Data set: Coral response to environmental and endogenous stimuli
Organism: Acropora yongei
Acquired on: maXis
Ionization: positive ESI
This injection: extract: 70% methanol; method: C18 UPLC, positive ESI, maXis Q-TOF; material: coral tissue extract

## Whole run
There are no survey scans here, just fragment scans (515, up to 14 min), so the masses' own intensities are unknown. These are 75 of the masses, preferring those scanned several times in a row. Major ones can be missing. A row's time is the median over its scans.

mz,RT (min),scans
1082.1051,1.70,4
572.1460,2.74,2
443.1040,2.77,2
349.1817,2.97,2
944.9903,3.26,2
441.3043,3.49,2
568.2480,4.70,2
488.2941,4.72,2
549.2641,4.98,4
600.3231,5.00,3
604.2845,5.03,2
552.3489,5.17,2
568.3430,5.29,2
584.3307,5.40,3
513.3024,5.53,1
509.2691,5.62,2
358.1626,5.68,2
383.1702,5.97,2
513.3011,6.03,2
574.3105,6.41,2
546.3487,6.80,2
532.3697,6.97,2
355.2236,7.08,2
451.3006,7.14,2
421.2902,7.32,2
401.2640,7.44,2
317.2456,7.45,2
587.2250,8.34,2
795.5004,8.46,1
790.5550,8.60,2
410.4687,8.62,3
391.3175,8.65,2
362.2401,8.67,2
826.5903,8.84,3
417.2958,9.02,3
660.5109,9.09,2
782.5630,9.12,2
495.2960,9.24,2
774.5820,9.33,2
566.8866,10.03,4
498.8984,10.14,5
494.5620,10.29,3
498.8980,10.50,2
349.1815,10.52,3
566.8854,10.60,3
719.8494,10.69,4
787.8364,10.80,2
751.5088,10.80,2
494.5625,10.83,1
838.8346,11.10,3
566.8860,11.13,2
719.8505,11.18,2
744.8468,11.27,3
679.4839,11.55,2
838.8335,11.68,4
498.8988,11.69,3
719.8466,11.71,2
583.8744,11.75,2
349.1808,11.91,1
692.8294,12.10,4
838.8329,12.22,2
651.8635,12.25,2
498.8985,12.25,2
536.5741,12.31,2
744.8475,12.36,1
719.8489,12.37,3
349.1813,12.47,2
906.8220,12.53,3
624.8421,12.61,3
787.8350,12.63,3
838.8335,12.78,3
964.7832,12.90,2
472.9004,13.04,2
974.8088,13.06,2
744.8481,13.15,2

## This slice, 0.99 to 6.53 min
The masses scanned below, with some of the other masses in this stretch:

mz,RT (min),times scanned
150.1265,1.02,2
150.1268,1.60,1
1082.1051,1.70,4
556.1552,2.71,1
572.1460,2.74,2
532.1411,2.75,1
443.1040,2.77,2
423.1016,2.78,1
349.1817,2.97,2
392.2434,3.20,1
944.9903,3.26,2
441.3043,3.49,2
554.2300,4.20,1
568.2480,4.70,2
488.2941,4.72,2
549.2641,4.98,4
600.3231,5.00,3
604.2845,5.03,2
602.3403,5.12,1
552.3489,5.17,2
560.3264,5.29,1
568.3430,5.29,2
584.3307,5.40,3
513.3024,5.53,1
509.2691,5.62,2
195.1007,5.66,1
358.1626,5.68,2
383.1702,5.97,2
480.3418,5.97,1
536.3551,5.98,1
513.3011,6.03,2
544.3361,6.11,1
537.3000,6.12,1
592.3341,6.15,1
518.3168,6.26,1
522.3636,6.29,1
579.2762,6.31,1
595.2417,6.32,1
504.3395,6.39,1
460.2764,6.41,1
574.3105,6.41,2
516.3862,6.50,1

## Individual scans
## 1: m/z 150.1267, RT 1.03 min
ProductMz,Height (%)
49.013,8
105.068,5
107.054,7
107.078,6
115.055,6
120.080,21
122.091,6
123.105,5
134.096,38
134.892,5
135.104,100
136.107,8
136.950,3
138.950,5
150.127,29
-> Best ion formula, uncertain: C10H16N+. This scan alone may not settle the call.
Annotated peaks:
- 120.080: C8H10N+ (C2H6 lost)
- 134.096: C9H12N+ (CH4 lost)
- 150.127: precursor

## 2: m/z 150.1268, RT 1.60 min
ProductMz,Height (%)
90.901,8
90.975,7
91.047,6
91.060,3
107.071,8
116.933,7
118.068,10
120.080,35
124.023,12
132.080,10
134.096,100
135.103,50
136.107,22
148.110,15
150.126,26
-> Best ion formula, uncertain: C10H16N+. This scan alone may not settle the call.
Annotated peaks:
- 120.080: C8H10N+ (C2H6 lost)
- 134.096: C9H12N+ (CH4 lost)

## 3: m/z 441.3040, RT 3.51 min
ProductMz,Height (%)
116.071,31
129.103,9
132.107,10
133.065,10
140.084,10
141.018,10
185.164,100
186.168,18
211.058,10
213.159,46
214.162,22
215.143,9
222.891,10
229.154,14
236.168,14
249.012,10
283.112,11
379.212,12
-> Ion C22H41N4O5+, likely [M+H]+ of C22H40N4O5; structure open. This scan alone may not settle the call.
Annotated peaks:
- 116.071: C5H10NO2+
- 129.103: C6H13N2O+
- 133.065: C9H9O+
- 141.018: C6H5O4+
- 185.164: C10H21N2O+
- 213.159: C11H21N2O2+
- 215.143: C15H19O+
- 229.154: C11H21N2O3+

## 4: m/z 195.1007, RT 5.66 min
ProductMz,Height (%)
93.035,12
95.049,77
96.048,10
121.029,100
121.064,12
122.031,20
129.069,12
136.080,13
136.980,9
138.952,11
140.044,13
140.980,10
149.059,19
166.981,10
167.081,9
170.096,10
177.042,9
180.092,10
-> Best ion formula, uncertain: C11H15O3+.
Annotated peaks:
- 93.035: C6H5O+
- 95.049: C6H7O+
- 121.029: C7H5O2+ (C4H10O lost)
- 121.064: C8H9O+ (C3H6O2 lost)
- 129.069: C10H9+
- 149.059: C9H9O2+ (C2H6O lost)

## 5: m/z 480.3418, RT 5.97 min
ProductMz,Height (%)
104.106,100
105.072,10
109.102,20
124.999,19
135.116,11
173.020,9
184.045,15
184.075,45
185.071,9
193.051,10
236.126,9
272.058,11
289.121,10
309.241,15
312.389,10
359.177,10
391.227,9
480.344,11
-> A weak lead: LPC O-16:1, C24H50NO6P, [M+H]+.
Annotated peaks:
- 104.106: C5H14NO+
- 109.102: C8H13+
- 124.999: C2H6O4P+
- 135.116: C10H15+
- 173.020: C3H10O6P+
- 480.344: precursor

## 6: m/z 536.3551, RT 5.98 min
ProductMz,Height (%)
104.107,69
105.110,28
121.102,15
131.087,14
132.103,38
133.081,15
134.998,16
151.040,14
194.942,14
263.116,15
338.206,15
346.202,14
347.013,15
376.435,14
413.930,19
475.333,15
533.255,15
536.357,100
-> Tentatively LDGCC 20:5, CCC=CCC=CCC=CCC=CCC=CCCCC(=O)OCC(O)COC(OCC[N+](C)(C)C)C(=O)[O-] or a related isomer (C30H49NO7, [M+H]+). This scan alone may not settle the call.
Annotated peaks:
- 104.107: C5H14NO+
- 121.102: C9H13+
- 131.087: C10H11+
- 132.103: C6H14NO2+
- 151.040: C8H7O3+
- 346.202: C20H28NO4+
- 536.357: precursor
Possible structures for C30H49NO7 [M+H]+ (probability):
- LDGCC 20:5, CCC=CCC=CCC=CCC=CCC=CCCCC(=O)OCC(O)COC(OCC[N+](C)(C)C)C(=O)[O-]: 0.12
- not listed: 0.88

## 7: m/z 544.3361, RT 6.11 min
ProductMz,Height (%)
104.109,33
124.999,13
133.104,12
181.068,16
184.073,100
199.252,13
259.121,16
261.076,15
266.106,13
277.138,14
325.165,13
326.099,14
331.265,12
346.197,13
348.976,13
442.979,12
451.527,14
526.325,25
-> A weak lead: LPC 20:4, C28H50NO7P, [M+H]+.
Annotated peaks:
- 104.109: C5H14NO+
- 124.999: C2H6O4P+
- 184.073: C5H15NO4P+
- 331.265: C22H35O2+
- 346.197: C13H33NO7P+
- 526.325: C28H49NO6P+ (H2O lost)

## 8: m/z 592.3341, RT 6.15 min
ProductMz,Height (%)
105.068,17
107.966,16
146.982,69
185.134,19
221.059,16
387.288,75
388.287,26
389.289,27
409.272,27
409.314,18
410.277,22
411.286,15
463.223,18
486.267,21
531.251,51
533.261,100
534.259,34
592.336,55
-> A weak lead: LPC 22:5, C30H52NO7P, [M+Na]+. This scan alone may not settle the call.
Annotated peaks:
- 146.982: C2H5NaO4P+
- 185.134: C14H17+
- 388.287: C24H38NO3+
- 463.223: C23H37NaO6P+
- 486.267: C24H41NO7P+
- 533.261: C27H43NaO7P+ (C3H9N lost)
- 534.259: C26H42NNaO7P+ (C4H10 lost)
- 592.336: precursor

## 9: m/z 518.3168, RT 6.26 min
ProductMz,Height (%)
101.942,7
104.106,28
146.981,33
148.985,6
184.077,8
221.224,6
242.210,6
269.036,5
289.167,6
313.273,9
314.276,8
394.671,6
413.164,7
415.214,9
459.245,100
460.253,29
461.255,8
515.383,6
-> A weak lead: LPC 16:0, C24H50NO7P, [M+Na]+.
Annotated peaks:
- 104.106: C5H14NO+
- 146.981: C2H5NaO4P+
- 184.077: C12H10NO+
- 242.210: C14H28NO2+
- 313.273: C19H37O3+
- 459.245: C21H41NaO7P+ (C3H9N lost)

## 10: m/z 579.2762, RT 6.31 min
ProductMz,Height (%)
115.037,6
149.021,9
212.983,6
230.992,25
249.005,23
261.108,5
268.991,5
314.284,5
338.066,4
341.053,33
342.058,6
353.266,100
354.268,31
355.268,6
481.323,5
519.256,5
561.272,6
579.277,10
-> Likely the lipid SQMG 16:0 (C25H48O11S, [M+Na]+).
Annotated peaks:
- 519.256: C23H44NaO9S+ (C2H4O2 lost)
- 561.272: C25H46NaO10S+ (H2O lost)
- 579.277: precursor

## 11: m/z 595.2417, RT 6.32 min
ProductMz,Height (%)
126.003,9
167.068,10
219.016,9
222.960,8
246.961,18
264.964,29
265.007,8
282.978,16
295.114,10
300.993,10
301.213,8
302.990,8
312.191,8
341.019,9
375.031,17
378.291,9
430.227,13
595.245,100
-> Best ion formula, uncertain: C28H45KO9P+. This ion alone may not settle the call.
Annotated peaks:
- 167.068: C9H11O3+
- 264.964: C9H7KO5P+
- 295.114: C22H15O+
- 301.213: C20H29O2+
- 341.019: C12H15KO7P+
- 595.245: precursor

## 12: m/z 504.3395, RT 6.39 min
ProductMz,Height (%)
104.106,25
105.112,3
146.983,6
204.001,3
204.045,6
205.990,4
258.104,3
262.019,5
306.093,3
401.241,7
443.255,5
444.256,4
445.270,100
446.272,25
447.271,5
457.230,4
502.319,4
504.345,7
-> Best ion formula, uncertain: C24H52NNaO6P+. Class: Glycerophospholipids.
Annotated peaks:
- 104.106: C5H14NO+
- 401.241: C19H39NaO5P+
- 445.270: C21H43NaO6P+ (C3H9N lost)
- 504.345: precursor

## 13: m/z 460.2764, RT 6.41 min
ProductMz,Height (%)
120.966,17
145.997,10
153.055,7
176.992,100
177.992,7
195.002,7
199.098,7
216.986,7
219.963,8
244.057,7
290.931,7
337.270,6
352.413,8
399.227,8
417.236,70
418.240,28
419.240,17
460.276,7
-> Ion C21H44NNaO6P+, likely [M+Na]+ of C21H44NO6P; structure open. This scan alone may not settle the call.
Annotated peaks:
- 145.997: C2H6NNaO3P+
- 153.055: C8H9O3+
- 176.992: C3H7NaO5P+
- 195.002: C3H9NaO6P+
- 337.270: C19H38NaO3+
- 399.227: C19H37NaO5P+ (C2H7NO lost)
- 417.236: C19H39NaO6P+ (C2H5N lost)
- 460.276: precursor

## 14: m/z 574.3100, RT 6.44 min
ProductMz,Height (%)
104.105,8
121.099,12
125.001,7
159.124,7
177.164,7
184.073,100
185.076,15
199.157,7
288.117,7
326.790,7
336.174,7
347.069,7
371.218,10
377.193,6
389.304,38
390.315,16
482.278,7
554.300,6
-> A weak lead: LPS 22:4, C28H48NO9P, [M+H]+. This scan alone may not settle the call.
Annotated peaks:
- 104.105: C5H14NO+
- 125.001: C2H6O4P+
- 177.164: C13H21+
- 184.073: C5H15NO4P+
- 336.174: C18H27NO3P+
- 371.218: C16H36O7P+
- 389.304: C25H41O3+
- 390.315: C21H45NO3P+

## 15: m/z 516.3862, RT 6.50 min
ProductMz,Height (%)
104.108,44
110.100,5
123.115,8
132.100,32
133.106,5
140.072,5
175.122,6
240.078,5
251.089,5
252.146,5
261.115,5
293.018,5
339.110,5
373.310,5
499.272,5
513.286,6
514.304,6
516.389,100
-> Tentatively LDGCC 18:1, CCCCCCCCC=CCCCCCCCC(=O)OCC(O)COC(OCC[N+](C)(C)C)C(=O)[O-] or a related isomer (C28H53NO7, [M+H]+).
Annotated peaks:
- 104.108: C5H14NO+
- 123.115: C9H15+
- 132.100: C6H14NO2+
- 140.072: C7H10NO2+
- 251.089: C13H15O5+
- 252.146: C10H22NO6+
- 373.310: C25H41O2+
- 516.389: precursor
Possible structures for C28H53NO7 [M+H]+ (probability):
- LDGCC 18:1, CCCCCCCCC=CCCCCCCCC(=O)OCC(O)COC(OCC[N+](C)(C)C)C(=O)[O-]: 0.22
- not listed: 0.78

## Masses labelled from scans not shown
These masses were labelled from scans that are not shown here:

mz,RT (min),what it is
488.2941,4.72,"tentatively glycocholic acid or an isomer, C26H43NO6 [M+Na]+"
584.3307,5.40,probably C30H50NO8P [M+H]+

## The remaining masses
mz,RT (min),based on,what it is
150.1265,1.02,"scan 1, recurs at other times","tentatively C10H16N+ (perhaps background, or a peak's tail)"
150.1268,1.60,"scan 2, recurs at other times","tentatively C10H16N+ (perhaps background, or a peak's tail)"
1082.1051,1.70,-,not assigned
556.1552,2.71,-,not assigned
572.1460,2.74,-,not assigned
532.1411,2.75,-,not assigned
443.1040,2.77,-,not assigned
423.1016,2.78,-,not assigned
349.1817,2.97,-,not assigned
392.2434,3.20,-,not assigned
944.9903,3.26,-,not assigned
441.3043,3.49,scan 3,probably C22H40N4O5 [M+H]+
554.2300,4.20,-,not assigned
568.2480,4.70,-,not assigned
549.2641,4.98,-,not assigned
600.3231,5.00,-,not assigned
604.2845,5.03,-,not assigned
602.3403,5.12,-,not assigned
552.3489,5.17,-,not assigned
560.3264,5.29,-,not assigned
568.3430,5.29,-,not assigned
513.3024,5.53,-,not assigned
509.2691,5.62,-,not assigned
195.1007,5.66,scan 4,tentatively C11H15O3+
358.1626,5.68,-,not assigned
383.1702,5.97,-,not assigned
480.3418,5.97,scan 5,"tentatively LPC O-16:1, C24H50NO6P [M+H]+"
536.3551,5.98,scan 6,"tentatively LDGCC 20:5 or an isomer, C30H49NO7 [M+H]+"
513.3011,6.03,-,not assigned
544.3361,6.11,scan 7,"tentatively LPC 20:4, C28H50NO7P [M+H]+"
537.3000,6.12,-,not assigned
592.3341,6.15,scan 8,"tentatively LPC 22:5, C30H52NO7P [M+Na]+"
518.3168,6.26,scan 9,"tentatively LPC 16:0, C24H50NO7P [M+Na]+"
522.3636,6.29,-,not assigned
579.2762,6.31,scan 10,"likely SQMG 16:0, C25H48O11S [M+Na]+"
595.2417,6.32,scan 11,tentatively C28H45KO9P+
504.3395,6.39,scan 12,tentatively C24H52NNaO6P+
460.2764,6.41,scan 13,probably C21H44NO6P [M+Na]+
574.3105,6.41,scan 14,"tentatively LPS 22:4, C28H48NO9P [M+H]+"
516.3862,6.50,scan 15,"tentatively LDGCC 18:1 or an isomer, C28H53NO7 [M+H]+"